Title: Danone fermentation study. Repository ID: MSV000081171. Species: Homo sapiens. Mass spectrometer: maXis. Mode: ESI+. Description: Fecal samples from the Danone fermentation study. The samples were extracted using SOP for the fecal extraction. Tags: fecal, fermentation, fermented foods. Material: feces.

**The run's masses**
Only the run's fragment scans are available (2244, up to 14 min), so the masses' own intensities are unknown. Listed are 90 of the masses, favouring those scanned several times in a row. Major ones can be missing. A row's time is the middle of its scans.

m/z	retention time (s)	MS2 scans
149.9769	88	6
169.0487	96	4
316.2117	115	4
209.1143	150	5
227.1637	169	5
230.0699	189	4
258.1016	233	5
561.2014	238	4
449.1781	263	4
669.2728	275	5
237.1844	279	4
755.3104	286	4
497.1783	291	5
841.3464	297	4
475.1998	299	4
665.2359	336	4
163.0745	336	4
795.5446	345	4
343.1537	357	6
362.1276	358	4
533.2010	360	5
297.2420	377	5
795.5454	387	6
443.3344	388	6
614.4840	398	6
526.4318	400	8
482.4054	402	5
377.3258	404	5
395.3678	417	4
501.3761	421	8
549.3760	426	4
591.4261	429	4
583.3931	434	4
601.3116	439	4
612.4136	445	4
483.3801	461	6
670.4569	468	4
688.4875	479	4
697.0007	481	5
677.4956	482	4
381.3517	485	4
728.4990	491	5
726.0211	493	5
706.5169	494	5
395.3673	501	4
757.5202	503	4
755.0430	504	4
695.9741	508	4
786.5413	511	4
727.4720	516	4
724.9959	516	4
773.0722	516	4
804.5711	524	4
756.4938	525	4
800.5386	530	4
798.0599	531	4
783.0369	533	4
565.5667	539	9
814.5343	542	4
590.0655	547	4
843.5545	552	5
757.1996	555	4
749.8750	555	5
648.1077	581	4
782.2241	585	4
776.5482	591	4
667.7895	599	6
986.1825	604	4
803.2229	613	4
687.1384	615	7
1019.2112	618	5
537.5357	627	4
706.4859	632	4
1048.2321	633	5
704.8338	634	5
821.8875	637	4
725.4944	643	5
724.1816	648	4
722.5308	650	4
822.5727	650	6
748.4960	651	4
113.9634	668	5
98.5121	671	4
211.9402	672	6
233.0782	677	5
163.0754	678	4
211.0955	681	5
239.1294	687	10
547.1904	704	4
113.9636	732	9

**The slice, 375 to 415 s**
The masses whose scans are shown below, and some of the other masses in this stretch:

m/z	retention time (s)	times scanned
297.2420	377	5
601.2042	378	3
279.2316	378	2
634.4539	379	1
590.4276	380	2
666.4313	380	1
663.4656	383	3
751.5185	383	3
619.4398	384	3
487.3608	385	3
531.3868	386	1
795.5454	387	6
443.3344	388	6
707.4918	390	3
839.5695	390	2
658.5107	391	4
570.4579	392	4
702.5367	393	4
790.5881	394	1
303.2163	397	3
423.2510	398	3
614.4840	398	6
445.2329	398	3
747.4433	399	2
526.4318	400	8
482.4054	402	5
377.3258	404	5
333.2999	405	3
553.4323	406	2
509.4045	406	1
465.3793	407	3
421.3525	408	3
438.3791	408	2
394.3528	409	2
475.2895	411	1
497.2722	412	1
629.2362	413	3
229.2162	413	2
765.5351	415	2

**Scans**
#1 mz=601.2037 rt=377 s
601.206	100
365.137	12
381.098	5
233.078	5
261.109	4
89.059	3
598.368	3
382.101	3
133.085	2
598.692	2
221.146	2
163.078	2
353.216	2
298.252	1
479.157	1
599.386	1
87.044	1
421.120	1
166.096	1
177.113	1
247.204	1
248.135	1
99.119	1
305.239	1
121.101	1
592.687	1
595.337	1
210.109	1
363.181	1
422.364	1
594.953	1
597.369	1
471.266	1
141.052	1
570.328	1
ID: Best ion formula, uncertain: C32H34NaO10+.
Annotated peaks: 601.206 precursor; 382.101 C19H19NaO7+•; 381.098 C21H17O7+; 363.181 C20H27O6+; 261.109 C13H18NaO4+; 233.078 C11H14NaO4+; 177.113 C8H17O4+; 141.052 C5H10NaO3+; 133.085 C6H13O3+; 121.101 C9H13+; 89.059 C4H9O2+; 87.044 C4H7O2+

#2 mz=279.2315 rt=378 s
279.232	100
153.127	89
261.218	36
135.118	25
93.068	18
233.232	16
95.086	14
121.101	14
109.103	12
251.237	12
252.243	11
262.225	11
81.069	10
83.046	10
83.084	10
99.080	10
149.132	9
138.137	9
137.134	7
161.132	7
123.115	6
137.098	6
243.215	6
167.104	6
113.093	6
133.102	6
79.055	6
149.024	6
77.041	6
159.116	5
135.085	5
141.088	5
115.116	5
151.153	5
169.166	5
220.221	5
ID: Ion formula C18H31O2+; adduct and structure open. This scan alone may not settle the call.

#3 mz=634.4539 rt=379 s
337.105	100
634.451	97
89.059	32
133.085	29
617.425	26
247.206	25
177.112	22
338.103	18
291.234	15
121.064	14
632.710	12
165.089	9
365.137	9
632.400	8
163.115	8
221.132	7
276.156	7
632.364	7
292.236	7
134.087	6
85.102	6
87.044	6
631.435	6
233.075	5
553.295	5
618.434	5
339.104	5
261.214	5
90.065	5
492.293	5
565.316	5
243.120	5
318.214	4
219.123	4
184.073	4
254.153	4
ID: Best ion formula, uncertain: C33H64NO10+. This scan alone may not settle the call.
Annotated peaks: 634.451 precursor; 617.425 C33H61O10+; 254.153 C17H20NO+; 247.206 C17H27O+; 221.132 C17H17+; 219.123 C10H19O5+; 177.112 C8H17O4+; 133.085 C6H13O3+; 121.064 C8H9O+; 89.059 C4H9O2+; 87.044 C4H7O2+; 85.102 C6H13+

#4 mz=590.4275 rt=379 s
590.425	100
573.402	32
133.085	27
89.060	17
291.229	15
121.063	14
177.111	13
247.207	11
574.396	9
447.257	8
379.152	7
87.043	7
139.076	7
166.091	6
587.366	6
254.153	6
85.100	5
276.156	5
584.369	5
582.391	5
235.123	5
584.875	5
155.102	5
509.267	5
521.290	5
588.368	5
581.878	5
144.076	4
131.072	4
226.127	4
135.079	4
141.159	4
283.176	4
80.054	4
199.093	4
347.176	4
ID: Best ion formula, uncertain: C31H60NO9+.

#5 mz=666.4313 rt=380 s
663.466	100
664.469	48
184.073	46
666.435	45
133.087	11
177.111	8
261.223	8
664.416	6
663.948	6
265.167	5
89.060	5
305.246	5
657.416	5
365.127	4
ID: Ion formula C33H65NO10P+; adduct and structure open. This scan alone may not settle the call. Much of the strong signal is not assigned to this ion.

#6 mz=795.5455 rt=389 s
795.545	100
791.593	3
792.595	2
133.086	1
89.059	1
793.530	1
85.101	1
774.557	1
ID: Best ion formula, uncertain: C39H80NaO14+. Another ion of the same compound would help confirm this.

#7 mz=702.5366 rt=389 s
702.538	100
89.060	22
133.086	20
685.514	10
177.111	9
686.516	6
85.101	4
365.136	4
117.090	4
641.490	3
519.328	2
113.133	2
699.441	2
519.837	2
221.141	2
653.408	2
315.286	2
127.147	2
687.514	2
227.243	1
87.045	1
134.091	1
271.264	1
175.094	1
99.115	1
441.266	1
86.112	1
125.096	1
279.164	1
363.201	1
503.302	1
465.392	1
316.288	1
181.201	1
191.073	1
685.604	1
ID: Tentatively CCCCCCCCCCCCCOCCOCCOCCOCCOCCOCCOCCOCCOCCOCCOCCO or a related isomer (C35H72O12, [M+NH4]+). Likely class: Organooxygen compounds.
Possible structures for C35H72O12 [M+NH4]+ (probability): CCCCCCCCCCCCCOCCOCCOCCOCCOCCOCCOCCOCCOCCOCCOCCO, p=41%; CC(C)CCCCCCCCCCOCCOCCOCCOCCOCCOCCOCCOCCOCCOCCOCCO, p=7%; something else, p=52%
Annotated peaks: 702.538 precursor; 363.201 C17H31O8+; 271.264 C17H35O2+; 177.111 C8H17O4+; 133.086 C6H13O3+; 127.147 C9H19+; 125.096 C8H13O+; 113.133 C8H17+; 89.060 C4H9O2+; 85.101 C6H13+

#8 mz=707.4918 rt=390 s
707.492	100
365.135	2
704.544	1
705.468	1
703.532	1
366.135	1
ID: Comes out with scan 7, and the two masses fit one molecule, C35H72O12, as [M+NH4]+ there and [M+Na]+ here. The ion is then C35H72NaO12+.

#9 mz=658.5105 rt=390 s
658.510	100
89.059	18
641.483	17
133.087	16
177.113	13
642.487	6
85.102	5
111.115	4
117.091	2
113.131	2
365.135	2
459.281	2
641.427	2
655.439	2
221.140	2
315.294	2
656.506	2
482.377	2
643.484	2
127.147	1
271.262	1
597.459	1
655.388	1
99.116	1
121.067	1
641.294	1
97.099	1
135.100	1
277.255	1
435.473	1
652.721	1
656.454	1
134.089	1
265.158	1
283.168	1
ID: Tentatively C13-Alcohol-10-ethoxylate, CCCCCCCCCCCCCOCCOCCOCCOCCOCCOCCOCCOCCOCCOCCO or a related isomer (C33H68O11, [M+NH4]+). Likely class: Organooxygen compounds.
Possible structures for C33H68O11 [M+NH4]+ (probability): C13-Alcohol-10-ethoxylate, CCCCCCCCCCCCCOCCOCCOCCOCCOCCOCCOCCOCCOCCOCCO, p=40%; CC(C)CCCCCCCCCCOCCOCCOCCOCCOCCOCCOCCOCCOCCOCCO, p=7%; something else, p=53%
Annotated peaks: 641.483 C33H69O11+; 597.459 C31H65O10+; 459.281 C20H43O11+; 283.168 C19H23O2+; 271.262 C17H35O2+; 265.158 C19H21O+; 177.113 C8H17O4+; 133.087 C6H13O3+; 117.091 C6H13O2+; 99.116 C7H15+; 89.059 C4H9O2+; 85.102 C6H13+

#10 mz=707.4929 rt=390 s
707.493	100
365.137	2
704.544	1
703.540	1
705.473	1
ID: Elutes with scan 7, and the two masses fit one molecule, C35H72O12, as [M+NH4]+ there and [M+Na]+ here. That would make the ion C35H72NaO12+.

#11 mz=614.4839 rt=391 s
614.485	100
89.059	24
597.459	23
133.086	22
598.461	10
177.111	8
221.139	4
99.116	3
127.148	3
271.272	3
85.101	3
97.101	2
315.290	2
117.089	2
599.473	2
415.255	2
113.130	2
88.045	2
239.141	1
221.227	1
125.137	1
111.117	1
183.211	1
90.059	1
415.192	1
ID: Tentatively CCCCCCCCCCCCCOCCOCCOCCOCCOCCOCCOCCOCCOCCO or a related isomer (C31H64O10, [M+NH4]+). Likely class: Organooxygen compounds.
Possible structures for C31H64O10 [M+NH4]+ (probability): CCCCCCCCCCCCCOCCOCCOCCOCCOCCOCCOCCOCCOCCO, p=37%; CC(C)CCCCCCCCCCOCCOCCOCCOCCOCCOCCOCCOCCOCCO, p=6%; CCCCCCCCCCC(C)COCCOCCOCCOCCOCCOCCOCCOCCOCCO, p=4%; something else, p=53%
Annotated peaks: 614.485 precursor; 597.459 C31H65O10+; 415.255 C18H39O10+; 315.290 C19H39O3+; 239.141 C17H19O+; 221.227 C16H29+; 221.139 C10H21O5+; 183.211 C13H27+; 133.086 C6H13O3+; 127.148 C9H19+; 111.117 C8H15+; 99.116 C7H15+; 97.101 C7H13+; 89.059 C4H9O2+; 85.101 C6H13+

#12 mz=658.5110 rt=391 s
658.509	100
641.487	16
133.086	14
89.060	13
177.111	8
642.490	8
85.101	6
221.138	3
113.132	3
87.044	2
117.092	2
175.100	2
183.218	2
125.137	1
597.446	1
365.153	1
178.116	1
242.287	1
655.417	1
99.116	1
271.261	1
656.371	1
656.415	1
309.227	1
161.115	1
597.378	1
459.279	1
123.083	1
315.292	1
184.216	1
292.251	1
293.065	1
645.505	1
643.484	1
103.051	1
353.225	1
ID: Ion formula C33H72NO11+; adduct and structure open. Likely class: Organooxygen compounds.
Annotated peaks: 658.509 precursor; 459.279 C20H43O11+; 309.227 C15H33O6+; 221.138 C10H21O5+; 177.111 C8H17O4+; 133.086 C6H13O3+; 113.132 C8H17+; 99.116 C7H15+; 89.060 C4H9O2+; 87.044 C4H7O2+; 85.101 C6H13+

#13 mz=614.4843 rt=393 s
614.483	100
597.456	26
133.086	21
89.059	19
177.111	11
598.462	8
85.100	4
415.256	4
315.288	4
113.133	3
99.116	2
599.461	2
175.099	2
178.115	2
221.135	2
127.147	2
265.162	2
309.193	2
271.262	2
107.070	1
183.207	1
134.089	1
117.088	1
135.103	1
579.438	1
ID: Tentatively CCCCCCCCCCCCCOCCOCCOCCOCCOCCOCCOCCOCCOCCO or a related isomer (C31H64O10, [M+NH4]+). Likely class: Organooxygen compounds.
Possible structures for C31H64O10 [M+NH4]+ (probability): CCCCCCCCCCCCCOCCOCCOCCOCCOCCOCCOCCOCCOCCO, p=37%; CC(C)CCCCCCCCCCOCCOCCOCCOCCOCCOCCOCCOCCOCCO, p=6%; CCCCCCCCCCC(C)COCCOCCOCCOCCOCCOCCOCCOCCOCCO, p=4%; something else, p=53%
Annotated peaks: 614.483 precursor; 597.456 C31H65O10+; 315.288 C19H39O3+; 271.262 C17H35O2+; 133.086 C6H13O3+; 127.147 C9H19+; 113.133 C8H17+; 107.070 C4H11O3+; 99.116 C7H15+; 89.059 C4H9O2+; 85.100 C6H13+

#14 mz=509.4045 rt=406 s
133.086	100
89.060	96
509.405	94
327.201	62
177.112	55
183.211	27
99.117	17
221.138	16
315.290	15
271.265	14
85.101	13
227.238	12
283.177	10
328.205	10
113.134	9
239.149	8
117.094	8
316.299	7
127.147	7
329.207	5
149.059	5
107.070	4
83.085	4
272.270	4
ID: Likely formula C27H56O8 ([M+H]+, ion C27H57O8+).
Possible structures for C27H56O8 [M+H]+ (probability): CCCCCCCCCCCCCOCCOCCOCCOCCOCCOCCOCCO, p=27%; CC(C)CCCCCCCCCCOCCOCCOCCOCCOCCOCCOCCO, p=11%; something else, p=62%
Annotated peaks: 509.405 precursor; 327.201 C14H31O8+; 315.290 C19H39O3+; 239.149 C10H23O6+; 227.238 C15H31O+; 183.211 C13H27+; 149.059 C9H9O2+; 127.147 C9H19+; 107.070 C4H11O3+; 99.117 C7H15+; 85.101 C6H13+; 83.085 C6H11+

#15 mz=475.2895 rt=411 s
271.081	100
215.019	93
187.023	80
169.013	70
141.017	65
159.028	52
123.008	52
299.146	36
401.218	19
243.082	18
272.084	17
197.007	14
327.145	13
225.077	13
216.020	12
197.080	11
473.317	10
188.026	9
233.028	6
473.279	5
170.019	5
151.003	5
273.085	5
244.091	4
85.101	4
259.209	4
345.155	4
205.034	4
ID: Likely formula C24H42O9 ([M+H]+, ion C24H43O9+). Likely class: Carboxylic acids and derivatives.
Possible structures for C24H42O9 [M+H]+ (probability): CCCCOC(=O)CC(C(=O)OCCCC)C(C(=O)OCCCC)C(O)C(=O)OCCCC (in silico), p=15%; something else, p=85%
Annotated peaks: 401.218 C20H33O8+; 345.155 C16H25O8+; 233.028 C8H9O8+; 215.019 C8H7O7+; 205.034 C7H9O7+; 197.080 C10H13O4+; 197.007 C8H5O6+; 187.023 C7H7O6+; 169.013 C7H5O5+; 159.028 C6H7O5+; 141.017 C6H5O4+; 85.101 C6H13+

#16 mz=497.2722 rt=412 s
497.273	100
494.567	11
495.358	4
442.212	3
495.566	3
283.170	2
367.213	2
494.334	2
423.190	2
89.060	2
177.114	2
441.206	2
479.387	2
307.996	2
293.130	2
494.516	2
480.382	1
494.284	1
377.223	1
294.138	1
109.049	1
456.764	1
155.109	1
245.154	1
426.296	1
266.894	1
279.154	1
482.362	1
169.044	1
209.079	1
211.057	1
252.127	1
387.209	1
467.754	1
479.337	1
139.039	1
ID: Elutes with scan 15, and together they fit one molecule, C24H42O9, as [M+H]+ there and [M+Na]+ here. Without that clue: By mass alone: 139.039 C7H7O3+, 89.060 C4H9O2+.

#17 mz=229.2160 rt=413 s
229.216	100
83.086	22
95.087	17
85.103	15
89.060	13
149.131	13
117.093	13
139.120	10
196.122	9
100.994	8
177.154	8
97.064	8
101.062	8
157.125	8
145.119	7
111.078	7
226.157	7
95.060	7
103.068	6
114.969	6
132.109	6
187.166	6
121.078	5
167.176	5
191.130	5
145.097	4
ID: Likely formula C14H28O2 ([M+H]+, ion C14H29O2+).

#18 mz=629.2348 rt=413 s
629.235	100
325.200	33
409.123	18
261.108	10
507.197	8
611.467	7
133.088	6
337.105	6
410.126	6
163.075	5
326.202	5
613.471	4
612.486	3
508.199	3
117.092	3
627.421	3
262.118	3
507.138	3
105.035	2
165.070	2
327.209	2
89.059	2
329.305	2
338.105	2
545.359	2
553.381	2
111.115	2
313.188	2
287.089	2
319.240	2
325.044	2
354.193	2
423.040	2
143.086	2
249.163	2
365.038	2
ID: By mass alone: 117.092 C6H13O2+, 89.059 C4H9O2+.

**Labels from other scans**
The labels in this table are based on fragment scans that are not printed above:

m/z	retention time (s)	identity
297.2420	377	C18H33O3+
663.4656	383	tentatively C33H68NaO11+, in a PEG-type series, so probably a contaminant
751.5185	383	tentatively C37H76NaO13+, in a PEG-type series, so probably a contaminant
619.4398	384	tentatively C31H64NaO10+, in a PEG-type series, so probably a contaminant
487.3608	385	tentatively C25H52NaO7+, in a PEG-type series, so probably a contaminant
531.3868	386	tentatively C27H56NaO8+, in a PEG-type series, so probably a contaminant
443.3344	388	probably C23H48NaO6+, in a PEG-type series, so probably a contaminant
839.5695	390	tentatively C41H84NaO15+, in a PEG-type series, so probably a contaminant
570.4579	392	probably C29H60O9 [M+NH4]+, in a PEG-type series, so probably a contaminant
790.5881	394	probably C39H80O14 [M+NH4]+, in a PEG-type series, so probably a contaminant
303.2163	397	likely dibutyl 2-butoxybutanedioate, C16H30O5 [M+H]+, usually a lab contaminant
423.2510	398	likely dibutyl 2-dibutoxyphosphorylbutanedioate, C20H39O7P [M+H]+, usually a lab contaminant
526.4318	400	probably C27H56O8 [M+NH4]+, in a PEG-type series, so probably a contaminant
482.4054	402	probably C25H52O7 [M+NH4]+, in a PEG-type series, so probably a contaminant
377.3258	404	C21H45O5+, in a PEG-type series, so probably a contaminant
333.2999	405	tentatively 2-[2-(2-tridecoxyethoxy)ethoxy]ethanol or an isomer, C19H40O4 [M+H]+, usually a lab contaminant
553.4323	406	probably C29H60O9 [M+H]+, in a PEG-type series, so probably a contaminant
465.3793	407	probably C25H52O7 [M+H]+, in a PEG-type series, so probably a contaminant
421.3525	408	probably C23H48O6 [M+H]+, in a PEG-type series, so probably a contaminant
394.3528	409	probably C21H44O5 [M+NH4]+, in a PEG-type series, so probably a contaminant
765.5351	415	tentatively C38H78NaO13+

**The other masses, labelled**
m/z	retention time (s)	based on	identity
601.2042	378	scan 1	tentatively C32H34NaO10+
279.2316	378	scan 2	probably C18H31O2+
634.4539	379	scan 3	tentatively C33H64NO10+
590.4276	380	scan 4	tentatively C31H60NO9+
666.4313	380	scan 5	probably C33H65NO10P+ (the spectrum may be mixed)
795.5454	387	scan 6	tentatively C39H80NaO14+, in a PEG-type series, so probably a contaminant
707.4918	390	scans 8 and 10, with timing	probably [M+Na]+ of the molecule that gives 702.5367 (C35H72O12), usually a lab contaminant
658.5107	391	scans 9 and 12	tentatively C13-Alcohol-10-ethoxylate or an isomer, C33H68O11 [M+NH4]+, usually a lab contaminant
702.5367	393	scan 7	tentatively CCCCCCCCCCCCCOCCOCCOCCOCCOCCOCCOCCOCCOCCOCCOCCO or an isomer, C35H72O12 [M+NH4]+, usually a lab contaminant
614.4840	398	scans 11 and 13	tentatively CCCCCCCCCCCCCOCCOCCOCCOCCOCCOCCOCCOCCOCCO or an isomer, C31H64O10 [M+NH4]+, usually a lab contaminant
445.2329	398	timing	probably [M+Na]+ of the molecule that gives 423.2510 (likely dibutyl 2-dibutoxyphosphorylbutanedioate), usually a lab contaminant
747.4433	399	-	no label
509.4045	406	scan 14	probably C27H56O8 [M+H]+, in a PEG-type series, so probably a contaminant
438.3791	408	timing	probably [M+NH4]+ of the molecule that gives 421.3525 (C23H48O6), in a PEG-type series, so probably a contaminant
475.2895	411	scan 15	probably C24H42O9 [M+H]+
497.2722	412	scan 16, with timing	probably [M+Na]+ of the molecule that gives 475.2895 (C24H42O9)
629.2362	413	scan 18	no label
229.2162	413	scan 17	probably C14H28O2 [M+H]+

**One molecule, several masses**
- At 393 s, 2 masses probably come from one molecule, tentatively CCCCCCCCCCCCCOCCOCCOCCOCCOCCOCCOCCOCCOCCOCCOCCO or an isomer (C35H72O12), usually a lab contaminant: 702.5367 [M+NH4]+ and 707.4918 [M+Na]+.
- At 398 s, 2 masses probably come from one molecule, likely dibutyl 2-dibutoxyphosphorylbutanedioate (C20H39O7P), usually a lab contaminant: 423.2510 [M+H]+ and 445.2329 [M+Na]+.
- At 408 s, 2 masses probably come from one molecule, C23H48O6, in a PEG-type series, so probably a contaminant: 421.3525 [M+H]+ and 438.3791 [M+NH4]+.
- At 411 s, 2 masses probably come from one molecule, C24H42O9: 475.2895 [M+H]+ and 497.2722 [M+Na]+.